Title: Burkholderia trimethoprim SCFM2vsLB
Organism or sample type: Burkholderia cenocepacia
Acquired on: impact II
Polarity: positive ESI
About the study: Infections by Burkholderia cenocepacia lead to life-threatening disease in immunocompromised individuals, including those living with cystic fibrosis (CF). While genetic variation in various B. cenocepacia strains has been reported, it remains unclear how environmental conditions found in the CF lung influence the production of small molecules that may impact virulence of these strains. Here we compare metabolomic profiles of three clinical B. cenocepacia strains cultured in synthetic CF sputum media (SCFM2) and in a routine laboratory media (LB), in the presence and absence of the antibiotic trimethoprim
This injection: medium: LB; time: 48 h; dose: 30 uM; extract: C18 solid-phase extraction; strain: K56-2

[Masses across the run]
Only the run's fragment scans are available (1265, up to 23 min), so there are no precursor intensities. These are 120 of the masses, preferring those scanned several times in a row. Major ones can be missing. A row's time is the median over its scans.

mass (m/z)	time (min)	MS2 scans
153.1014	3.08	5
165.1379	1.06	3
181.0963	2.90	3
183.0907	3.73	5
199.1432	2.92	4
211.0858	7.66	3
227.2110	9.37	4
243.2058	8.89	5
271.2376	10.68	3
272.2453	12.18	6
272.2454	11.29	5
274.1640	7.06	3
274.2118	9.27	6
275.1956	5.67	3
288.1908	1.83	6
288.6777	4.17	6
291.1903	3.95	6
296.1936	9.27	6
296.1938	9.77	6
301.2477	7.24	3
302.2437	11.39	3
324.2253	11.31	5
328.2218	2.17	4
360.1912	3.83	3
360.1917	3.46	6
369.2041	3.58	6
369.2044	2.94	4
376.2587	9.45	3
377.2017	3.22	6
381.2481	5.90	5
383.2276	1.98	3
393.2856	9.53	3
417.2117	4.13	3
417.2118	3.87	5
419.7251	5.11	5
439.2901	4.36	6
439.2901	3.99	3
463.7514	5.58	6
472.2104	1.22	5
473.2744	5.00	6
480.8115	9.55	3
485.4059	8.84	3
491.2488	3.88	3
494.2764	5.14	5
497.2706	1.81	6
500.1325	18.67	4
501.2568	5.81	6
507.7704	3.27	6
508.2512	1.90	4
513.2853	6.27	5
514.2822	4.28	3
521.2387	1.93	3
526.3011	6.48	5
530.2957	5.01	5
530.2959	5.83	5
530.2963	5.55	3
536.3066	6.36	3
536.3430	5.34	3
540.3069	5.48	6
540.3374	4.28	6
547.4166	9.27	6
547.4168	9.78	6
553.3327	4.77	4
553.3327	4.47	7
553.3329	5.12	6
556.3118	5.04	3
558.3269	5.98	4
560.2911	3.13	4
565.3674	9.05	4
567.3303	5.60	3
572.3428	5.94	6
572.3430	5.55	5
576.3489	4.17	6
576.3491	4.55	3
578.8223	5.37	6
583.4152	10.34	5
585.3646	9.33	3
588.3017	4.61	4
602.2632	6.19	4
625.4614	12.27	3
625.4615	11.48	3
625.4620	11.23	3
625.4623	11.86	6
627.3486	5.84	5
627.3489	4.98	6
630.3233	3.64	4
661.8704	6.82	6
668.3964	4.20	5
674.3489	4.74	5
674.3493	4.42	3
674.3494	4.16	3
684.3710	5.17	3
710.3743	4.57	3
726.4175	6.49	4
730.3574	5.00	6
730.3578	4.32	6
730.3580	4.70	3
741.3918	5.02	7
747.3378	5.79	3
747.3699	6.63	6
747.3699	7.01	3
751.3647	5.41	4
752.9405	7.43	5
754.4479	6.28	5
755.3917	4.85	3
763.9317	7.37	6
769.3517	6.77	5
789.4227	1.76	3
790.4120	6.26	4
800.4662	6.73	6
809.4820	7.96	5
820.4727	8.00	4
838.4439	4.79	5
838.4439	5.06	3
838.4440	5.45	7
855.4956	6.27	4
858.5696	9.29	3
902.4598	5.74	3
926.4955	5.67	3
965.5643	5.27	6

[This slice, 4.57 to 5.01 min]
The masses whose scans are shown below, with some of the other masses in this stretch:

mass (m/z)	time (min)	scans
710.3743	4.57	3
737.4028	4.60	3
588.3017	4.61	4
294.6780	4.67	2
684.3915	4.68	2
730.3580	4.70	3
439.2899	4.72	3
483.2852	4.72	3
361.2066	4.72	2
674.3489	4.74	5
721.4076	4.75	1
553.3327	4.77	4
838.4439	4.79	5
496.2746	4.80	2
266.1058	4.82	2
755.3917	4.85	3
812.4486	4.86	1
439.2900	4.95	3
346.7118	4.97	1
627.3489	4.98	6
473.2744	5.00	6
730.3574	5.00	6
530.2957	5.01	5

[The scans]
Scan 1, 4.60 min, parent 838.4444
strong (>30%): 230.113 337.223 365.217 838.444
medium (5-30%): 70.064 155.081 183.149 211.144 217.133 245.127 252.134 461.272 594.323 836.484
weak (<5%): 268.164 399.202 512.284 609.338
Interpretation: C41H60N9O10+; most likely C41H59N9O10 as [M+H]+. No structure assigned.
Peak formulas, by exact mass: 838.444: precursor; 252.134: C12H18N3O3+; 245.127: C14H17N2O2+; 217.133: C13H17N2O+; 211.144: C11H19N2O2+; 183.149: C10H19N2O+; 155.081: C7H11N2O2+; 70.064: C4H8N+
Structure candidates for C41H59N9O10 [M+H]+, most likely first: CCC(C)C(NC(=O)C1CCCN1C(=O)CNC(=O)C1CCCN1C(=O)C(Cc1ccccc1)NC(=O)C1CCCN1)C(=O)N1CCCC1C(=O)NC(CC(N)=O)C(=O)O 0.43; CC(C)CC(NC(=O)C1CCCN1C(=O)CNC(=O)C1CCCN1C(=O)C(Cc1ccccc1)NC(=O)C1CCCN1)C(=O)N1CCCC1C(=O)NC(CC(N)=O)C(=O)O (in silico) 0.03; something else 0.54

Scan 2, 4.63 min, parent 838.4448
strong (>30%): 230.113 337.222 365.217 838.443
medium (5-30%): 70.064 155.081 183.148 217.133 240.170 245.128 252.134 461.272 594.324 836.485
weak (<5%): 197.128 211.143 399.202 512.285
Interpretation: C41H60N9O10+; most likely C41H59N9O10 as [M+H]+. No structure assigned. Likely class: Peptidomimetics.
Peak formulas, by exact mass: 838.443: precursor; 252.134: C12H18N3O3+; 240.170: C12H22N3O2+; 217.133: C13H17N2O+; 211.143: C11H19N2O2+; 197.128: C10H17N2O2+; 183.148: C10H19N2O+; 155.081: C7H11N2O2+; 70.064: C4H8N+
Structure candidates for C41H59N9O10 [M+H]+, most likely first: CCC(C)C(NC(=O)C1CCCN1C(=O)CNC(=O)C1CCCN1C(=O)C(Cc1ccccc1)NC(=O)C1CCCN1)C(=O)N1CCCC1C(=O)NC(CC(N)=O)C(=O)O 0.43; CC(C)CC(NC(=O)C1CCCN1C(=O)CNC(=O)C1CCCN1C(=O)C(Cc1ccccc1)NC(=O)C1CCCN1)C(=O)N1CCCC1C(=O)NC(CC(N)=O)C(=O)O (in silico) 0.03; something else 0.54

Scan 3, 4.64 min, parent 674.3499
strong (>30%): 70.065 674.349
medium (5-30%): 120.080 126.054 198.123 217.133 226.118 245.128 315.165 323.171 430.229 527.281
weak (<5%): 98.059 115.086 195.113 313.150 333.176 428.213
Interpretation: Likely CC(C)C(NC(=O)C(CO)NC(=O)C(CCC(N)=O)NC(=O)C1CCCN1C(=O)C1CCCN1C(=O)C(N)Cc1ccccc1)C(=O)O or a close isomer (C32H47N7O9, [M+H]+). Likely class: Polypeptides.
Peak formulas, by exact mass: 674.349: precursor; 245.128: C14H17N2O2+; 226.118: C10H16N3O3+; 217.133: C13H17N2O+; 198.123: C9H16N3O2+; 195.113: C10H15N2O2+; 126.054: C6H8NO2+; 120.080: C8H10N+; 115.086: C5H11N2O+; 98.059: C5H8NO+; 70.065: C4H8N+

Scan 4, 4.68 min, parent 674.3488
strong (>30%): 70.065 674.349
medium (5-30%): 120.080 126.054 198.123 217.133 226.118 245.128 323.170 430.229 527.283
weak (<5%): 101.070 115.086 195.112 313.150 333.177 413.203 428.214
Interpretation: Likely CC(C)C(NC(=O)C(CO)NC(=O)C(CCC(N)=O)NC(=O)C1CCCN1C(=O)C1CCCN1C(=O)C(N)Cc1ccccc1)C(=O)O or a close isomer (C32H47N7O9, [M+H]+).
Peak formulas, by exact mass: 674.349: precursor; 245.128: C14H17N2O2+; 226.118: C10H16N3O3+; 217.133: C13H17N2O+; 198.123: C9H16N3O2+; 195.112: C10H15N2O2+; 126.054: C6H8NO2+; 120.080: C8H10N+; 115.086: C5H11N2O+; 101.070: C4H9N2O+; 70.065: C4H8N+

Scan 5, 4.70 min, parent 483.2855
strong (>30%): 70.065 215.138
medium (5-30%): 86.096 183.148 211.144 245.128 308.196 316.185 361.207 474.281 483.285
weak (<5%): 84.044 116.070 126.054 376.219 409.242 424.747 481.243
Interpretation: Fragments with one fitting formula: 86.096 C5H12N+, 70.065 C4H8N+. Possible markers: 70.065 (proline immonium).

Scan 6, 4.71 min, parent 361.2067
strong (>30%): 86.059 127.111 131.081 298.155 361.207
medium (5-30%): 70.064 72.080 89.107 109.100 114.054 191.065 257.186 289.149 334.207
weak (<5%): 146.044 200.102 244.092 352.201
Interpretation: Fragments with one fitting formula: 89.107 C4H13N2+, 86.059 C4H8NO+, 72.080 C4H10N+, 70.064 C4H8N+. Possible markers: 70.064 (proline immonium).

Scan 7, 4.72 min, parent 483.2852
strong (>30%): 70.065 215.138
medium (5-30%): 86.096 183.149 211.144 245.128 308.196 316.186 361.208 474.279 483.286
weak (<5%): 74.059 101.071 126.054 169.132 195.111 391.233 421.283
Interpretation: Fragments with one fitting formula: 86.096 C5H12N+, 70.065 C4H8N+. Possible markers: 70.065 (proline immonium).

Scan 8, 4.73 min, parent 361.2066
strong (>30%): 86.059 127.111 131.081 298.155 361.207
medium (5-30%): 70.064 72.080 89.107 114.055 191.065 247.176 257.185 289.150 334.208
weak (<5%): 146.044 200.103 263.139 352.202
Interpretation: Ion formula probably C15H29N4O6+. This spectrum alone may not be enough to confirm it.
Peak formulas, by exact mass: 361.207: precursor; 289.150: C11H21N4O5+ (loss of C4H8O); 263.139: C14H19N2O3+; 257.185: C13H25N2O3+; 247.176: C10H23N4O3+; 200.103: C8H14N3O3+; 191.065: C6H11N2O5+; 146.044: C5H8NO4+; 131.081: C5H11N2O2+; 127.111: C8H15O+; 114.055: C5H8NO2+; 89.107: C4H13N2+; 86.059: C4H8NO+; 72.080: C4H10N+; 70.064: C4H8N+

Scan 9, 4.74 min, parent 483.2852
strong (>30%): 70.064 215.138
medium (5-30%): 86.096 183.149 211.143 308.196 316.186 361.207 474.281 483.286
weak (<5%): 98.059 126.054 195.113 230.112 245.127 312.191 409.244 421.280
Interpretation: Ranked ion formulas (unconfirmed): C28H39N2O5+ 0.11. Fragments with one fitting formula: 86.096 C5H12N+, 70.064 C4H8N+. Possible markers: 70.064 (proline immonium).

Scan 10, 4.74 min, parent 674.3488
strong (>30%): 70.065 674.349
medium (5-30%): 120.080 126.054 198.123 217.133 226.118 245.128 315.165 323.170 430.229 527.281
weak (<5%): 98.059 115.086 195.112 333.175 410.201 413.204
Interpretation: Likely CC(C)C(NC(=O)C(CO)NC(=O)C(CCC(N)=O)NC(=O)C1CCCN1C(=O)C1CCCN1C(=O)C(N)Cc1ccccc1)C(=O)O or a close isomer (C32H47N7O9, [M+H]+). Likely class: Polypeptides.
Peak formulas, by exact mass: 674.349: precursor; 333.175: C13H25N4O6+; 245.128: C14H17N2O2+; 226.118: C10H16N3O3+; 217.133: C13H17N2O+; 198.123: C9H16N3O2+; 195.112: C10H15N2O2+; 126.054: C6H8NO2+; 120.080: C8H10N+; 115.086: C5H11N2O+; 98.059: C5H8NO+; 70.065: C4H8N+

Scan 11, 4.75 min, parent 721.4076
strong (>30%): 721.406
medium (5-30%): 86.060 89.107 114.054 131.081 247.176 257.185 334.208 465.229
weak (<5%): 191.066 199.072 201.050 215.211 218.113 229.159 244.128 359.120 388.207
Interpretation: Fragments with one fitting formula: 89.107 C4H13N2+, 86.060 C4H8NO+.

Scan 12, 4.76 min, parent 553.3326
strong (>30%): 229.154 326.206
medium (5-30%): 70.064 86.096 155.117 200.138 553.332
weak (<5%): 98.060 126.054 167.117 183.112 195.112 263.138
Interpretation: [M+H]+ of C26H44N6O7; a weak lead is CCC(C)C(NC(=O)C(N)CC(N)=O)C(=O)N1CCCC1C(=O)N1CCCC1C(=O)NC(CC(C)C)C(=O)O or something close to it. Likely class: Polypeptides. A better scan would help confirm this.
Peak formulas, by exact mass: 553.332: precursor; 229.154: C11H21N2O3+; 200.138: C9H18N3O2+; 183.112: C9H15N2O2+; 155.117: C8H15N2O+; 126.054: C6H8NO2+; 86.096: C5H12N+; 70.064: C4H8N+

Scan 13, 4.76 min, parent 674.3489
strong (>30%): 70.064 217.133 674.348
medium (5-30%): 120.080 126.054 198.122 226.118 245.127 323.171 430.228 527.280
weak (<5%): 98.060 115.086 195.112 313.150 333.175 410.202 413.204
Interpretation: Likely CC(C)C(NC(=O)C(CO)NC(=O)C(CCC(N)=O)NC(=O)C1CCCN1C(=O)C1CCCN1C(=O)C(N)Cc1ccccc1)C(=O)O or a close isomer (C32H47N7O9, [M+H]+).
Peak formulas, by exact mass: 674.348: precursor; 245.127: C14H17N2O2+; 226.118: C10H16N3O3+; 217.133: C13H17N2O+; 198.122: C9H16N3O2+; 195.112: C10H15N2O2+; 126.054: C6H8NO2+; 120.080: C8H10N+; 115.086: C5H11N2O+; 98.060: C5H8NO+; 70.064: C4H8N+

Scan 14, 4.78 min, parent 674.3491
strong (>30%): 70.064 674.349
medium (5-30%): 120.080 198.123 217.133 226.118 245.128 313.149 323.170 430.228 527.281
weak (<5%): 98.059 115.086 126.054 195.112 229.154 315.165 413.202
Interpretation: Likely CC(C)C(NC(=O)C(CO)NC(=O)C(CCC(N)=O)NC(=O)C1CCCN1C(=O)C1CCCN1C(=O)C(N)Cc1ccccc1)C(=O)O or a close isomer (C32H47N7O9, [M+H]+).
Peak formulas, by exact mass: 674.349: precursor; 245.128: C14H17N2O2+; 229.154: C11H21N2O3+; 226.118: C10H16N3O3+; 217.133: C13H17N2O+; 198.123: C9H16N3O2+; 195.112: C10H15N2O2+; 126.054: C6H8NO2+; 120.080: C8H10N+; 115.086: C5H11N2O+; 98.059: C5H8NO+; 70.064: C4H8N+

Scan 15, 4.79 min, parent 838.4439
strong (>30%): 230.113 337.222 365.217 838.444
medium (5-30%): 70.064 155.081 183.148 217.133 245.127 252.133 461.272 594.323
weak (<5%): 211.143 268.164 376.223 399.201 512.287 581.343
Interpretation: C41H60N9O10+; most likely C41H59N9O10 as [M+H]+. No structure assigned. Likely class: Peptidomimetics.
Peak formulas, by exact mass: 838.444: precursor; 217.133: C13H17N2O+; 211.143: C11H19N2O2+; 183.148: C10H19N2O+; 155.081: C7H11N2O2+; 70.064: C4H8N+
Structure candidates for C41H59N9O10 [M+H]+, most likely first: CCC(C)C(NC(=O)C1CCCN1C(=O)CNC(=O)C1CCCN1C(=O)C(Cc1ccccc1)NC(=O)C1CCCN1)C(=O)N1CCCC1C(=O)NC(CC(N)=O)C(=O)O 0.43; CC(C)CC(NC(=O)C1CCCN1C(=O)CNC(=O)C1CCCN1C(=O)C(Cc1ccccc1)NC(=O)C1CCCN1)C(=O)N1CCCC1C(=O)NC(CC(N)=O)C(=O)O (in silico) 0.03; something else 0.54

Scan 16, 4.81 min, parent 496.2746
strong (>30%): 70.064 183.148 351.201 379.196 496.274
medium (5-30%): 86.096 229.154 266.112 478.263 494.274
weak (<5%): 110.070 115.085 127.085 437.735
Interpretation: C23H38N5O7+; most likely C23H37N5O7 as [M+H]+. No structure assigned.
Peak formulas, by exact mass: 496.274: precursor; 478.263: C23H36N5O6+ (loss of H2O); 379.196: C18H27N4O5+; 266.112: C12H16N3O4+; 229.154: C11H21N2O3+; 183.148: C10H19N2O+; 127.085: C6H11N2O+; 86.096: C5H12N+; 70.064: C4H8N+
Structure candidates for C23H37N5O7 [M+H]+, most likely first: CCC(C)C(NC(=O)C1CCCN1C(=O)CNC(=O)C1CCC(=O)N1)C(=O)NC(C(=O)O)C(C)C (in silico) 0.08; CC(C)CC(NC(=O)C1CCCN1C(=O)CNC(=O)C1CCC(=O)N1)C(=O)NC(C(=O)O)C(C)C (in silico) 0.06; something else 0.86

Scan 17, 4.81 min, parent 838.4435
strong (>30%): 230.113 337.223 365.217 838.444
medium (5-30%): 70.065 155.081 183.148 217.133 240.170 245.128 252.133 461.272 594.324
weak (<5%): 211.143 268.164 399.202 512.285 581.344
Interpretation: C41H60N9O10+; most likely C41H59N9O10 as [M+H]+. No structure assigned. Likely class: Peptidomimetics.
Peak formulas, by exact mass: 838.444: precursor; 252.133: C12H18N3O3+; 240.170: C12H22N3O2+; 217.133: C13H17N2O+; 183.148: C10H19N2O+; 155.081: C7H11N2O2+; 70.065: C4H8N+
Structure candidates for C41H59N9O10 [M+H]+, most likely first: CCC(C)C(NC(=O)C1CCCN1C(=O)CNC(=O)C1CCCN1C(=O)C(Cc1ccccc1)NC(=O)C1CCCN1)C(=O)N1CCCC1C(=O)NC(CC(N)=O)C(=O)O 0.43; CC(C)CC(NC(=O)C1CCCN1C(=O)CNC(=O)C1CCCN1C(=O)C(Cc1ccccc1)NC(=O)C1CCCN1)C(=O)N1CCCC1C(=O)NC(CC(N)=O)C(=O)O (in silico) 0.03; something else 0.54

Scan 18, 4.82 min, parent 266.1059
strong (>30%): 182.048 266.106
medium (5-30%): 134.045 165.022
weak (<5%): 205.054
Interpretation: [M+H]+ of C11H15N5OS, probably CSc1nc(NCC=C(C)CO)c2[nH]cnc2n1. Likely class: Imidazopyrimidines.
Peak formulas, by exact mass: 266.106: precursor; 182.048: C6H8N5S+ from *Nc1nc(SC)nc2nc[nH]c12; 165.022: C6H5N4S+ from *c1nc(SC)nc2nc[nH]c12; 134.045: C5H4N5+
Structure candidates for C11H15N5OS [M+H]+, most likely first: CSc1nc(NCC=C(C)CO)c2[nH]cnc2n1 0.73; something else 0.27

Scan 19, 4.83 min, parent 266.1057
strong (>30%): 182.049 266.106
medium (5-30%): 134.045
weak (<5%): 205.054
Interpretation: C11H16N5OS+; most likely C11H15N5OS as [M+H]+. No structure assigned. Likely class: Imidazopyrimidines.
Peak formulas, by exact mass: 266.106: precursor; 182.049: C6H8N5S+ (loss of C5H8O); 134.045: C5H4N5+
Structure candidates for C11H15N5OS [M+H]+, most likely first: CSc1nc(NCC=C(C)CO)c2[nH]cnc2n1 0.45; something else 0.55

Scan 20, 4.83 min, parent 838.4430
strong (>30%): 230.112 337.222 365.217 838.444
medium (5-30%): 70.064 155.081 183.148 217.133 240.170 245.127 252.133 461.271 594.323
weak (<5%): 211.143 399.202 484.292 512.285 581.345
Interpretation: C41H60N9O10+; most likely C41H59N9O10 as [M+H]+. No structure assigned. Likely class: Peptidomimetics.
Peak formulas, by exact mass: 838.444: precursor; 252.133: C12H18N3O3+; 245.127: C14H17N2O2+; 240.170: C12H22N3O2+; 217.133: C13H17N2O+; 211.143: C11H19N2O2+; 183.148: C10H19N2O+; 155.081: C7H11N2O2+; 70.064: C4H8N+
Structure candidates for C41H59N9O10 [M+H]+, most likely first: CCC(C)C(NC(=O)C1CCCN1C(=O)CNC(=O)C1CCCN1C(=O)C(Cc1ccccc1)NC(=O)C1CCCN1)C(=O)N1CCCC1C(=O)NC(CC(N)=O)C(=O)O 0.43; CC(C)CC(NC(=O)C1CCCN1C(=O)CNC(=O)C1CCCN1C(=O)C(Cc1ccccc1)NC(=O)C1CCCN1)C(=O)N1CCCC1C(=O)NC(CC(N)=O)C(=O)O (in silico) 0.03; something else 0.54

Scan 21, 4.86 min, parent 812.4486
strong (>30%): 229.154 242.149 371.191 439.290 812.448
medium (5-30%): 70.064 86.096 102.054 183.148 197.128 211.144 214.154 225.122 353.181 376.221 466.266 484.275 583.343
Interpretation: C36H62N9O12+; most likely C36H61N9O12 as [M+H]+. No structure assigned. A better scan would help confirm this.
Peak formulas, by exact mass: 812.448: precursor; 242.149: C11H20N3O3+; 229.154: C11H21N2O3+; 225.122: C11H17N2O3+; 214.154: C10H20N3O2+; 211.144: C11H19N2O2+; 197.128: C10H17N2O2+; 183.148: C10H19N2O+; 102.054: C4H8NO2+; 86.096: C5H12N+; 70.064: C4H8N+

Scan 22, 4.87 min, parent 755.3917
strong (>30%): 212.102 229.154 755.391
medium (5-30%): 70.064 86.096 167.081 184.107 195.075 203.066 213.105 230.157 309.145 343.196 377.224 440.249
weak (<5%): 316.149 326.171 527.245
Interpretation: C33H55N8O12+; most likely C33H54N8O12 as [M+H]+. No structure assigned.
Peak formulas, by exact mass: 755.391: precursor; 229.154: C11H21N2O3+; 212.102: C9H14N3O3+; 195.075: C9H11N2O3+; 184.107: C8H14N3O2+; 167.081: C8H11N2O2+; 86.096: C5H12N+; 70.064: C4H8N+

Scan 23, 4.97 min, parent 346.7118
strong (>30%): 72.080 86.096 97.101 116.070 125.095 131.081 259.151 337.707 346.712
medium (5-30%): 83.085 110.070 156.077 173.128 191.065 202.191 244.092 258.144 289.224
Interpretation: Fragments with one fitting formula: 116.070 C5H10NO2+, 97.101 C7H13+, 86.096 C5H12N+, 83.085 C6H11+, 72.080 C4H10N+. Possible markers: 86.096 (leucine or isoleucine immonium).

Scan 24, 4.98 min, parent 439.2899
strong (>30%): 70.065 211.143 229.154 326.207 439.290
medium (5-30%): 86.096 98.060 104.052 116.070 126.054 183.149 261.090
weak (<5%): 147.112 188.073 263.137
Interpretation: C22H39N4O5+; most likely C22H38N4O5 as [M+H]+. No structure assigned. Likely class: Polypeptides.
Peak formulas, by exact mass: 439.290: precursor; 229.154: C11H21N2O3+; 211.143: C11H19N2O2+; 183.149: C10H19N2O+; 126.054: C6H8NO2+; 116.070: C5H10NO2+; 98.060: C5H8NO+; 86.096: C5H12N+; 70.065: C4H8N+
Structure candidates for C22H38N4O5 [M+H]+, most likely first: CC(C)CC(N)C(=O)N1CCCC1C(=O)N1CCCC1C(=O)NC(CC(C)C)C(=O)O 0.04; CCC(C)C(NC(=O)C1CCCN1C(=O)C1CCCN1C(=O)C(N)CC(C)C)C(=O)O (in silico) 0.04; CCC(C)C(N)C(=O)N1CCCC1C(=O)N1CCCC1C(=O)NC(C(=O)O)C(C)CC (in silico) 0.03; CCC(C)C(N)C(=O)N1CCCC1C(=O)N1CCCC1C(=O)NC(CC(C)C)C(=O)O (in silico) 0.03; something else 0.86

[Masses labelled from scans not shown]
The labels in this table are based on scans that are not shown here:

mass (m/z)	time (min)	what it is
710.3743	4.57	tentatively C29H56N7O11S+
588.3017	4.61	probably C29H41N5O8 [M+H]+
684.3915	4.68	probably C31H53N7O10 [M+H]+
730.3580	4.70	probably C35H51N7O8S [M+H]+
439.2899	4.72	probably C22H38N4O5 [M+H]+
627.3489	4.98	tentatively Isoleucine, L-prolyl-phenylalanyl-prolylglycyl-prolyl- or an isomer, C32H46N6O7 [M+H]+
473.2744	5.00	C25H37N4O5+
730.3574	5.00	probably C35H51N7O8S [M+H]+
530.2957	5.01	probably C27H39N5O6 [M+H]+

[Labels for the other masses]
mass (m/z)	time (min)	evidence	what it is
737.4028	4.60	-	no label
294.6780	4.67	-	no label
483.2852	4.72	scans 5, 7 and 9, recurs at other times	no label (perhaps background, or a peak's tail)
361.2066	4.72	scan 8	tentatively C15H29N4O6+
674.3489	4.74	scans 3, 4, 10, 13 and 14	likely CC(C)C(NC(=O)C(CO)NC(=O)C(CCC(N)=O)NC(=O)C1CCCN1C(=O)C1CCCN1C(=O)C(N)Cc1ccccc1)C(=O)O or an isomer, C32H47N7O9 [M+H]+
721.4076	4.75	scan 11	no label
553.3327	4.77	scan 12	tentatively CCC(C)C(NC(=O)C(N)CC(N)=O)C(=O)N1CCCC1C(=O)N1CCCC1C(=O)NC(CC(C)C)C(=O)O or an isomer, C26H44N6O7 [M+H]+
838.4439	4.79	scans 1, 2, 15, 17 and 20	probably C41H59N9O10 [M+H]+
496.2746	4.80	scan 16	probably C23H37N5O7 [M+H]+
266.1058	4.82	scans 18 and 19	likely CSc1nc(NCC=C(C)CO)c2[nH]cnc2n1, C11H15N5OS [M+H]+
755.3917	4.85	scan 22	probably C33H54N8O12 [M+H]+
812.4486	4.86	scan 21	probably C36H61N9O12 [M+H]+
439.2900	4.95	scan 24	probably C22H38N4O5 [M+H]+
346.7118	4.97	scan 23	no label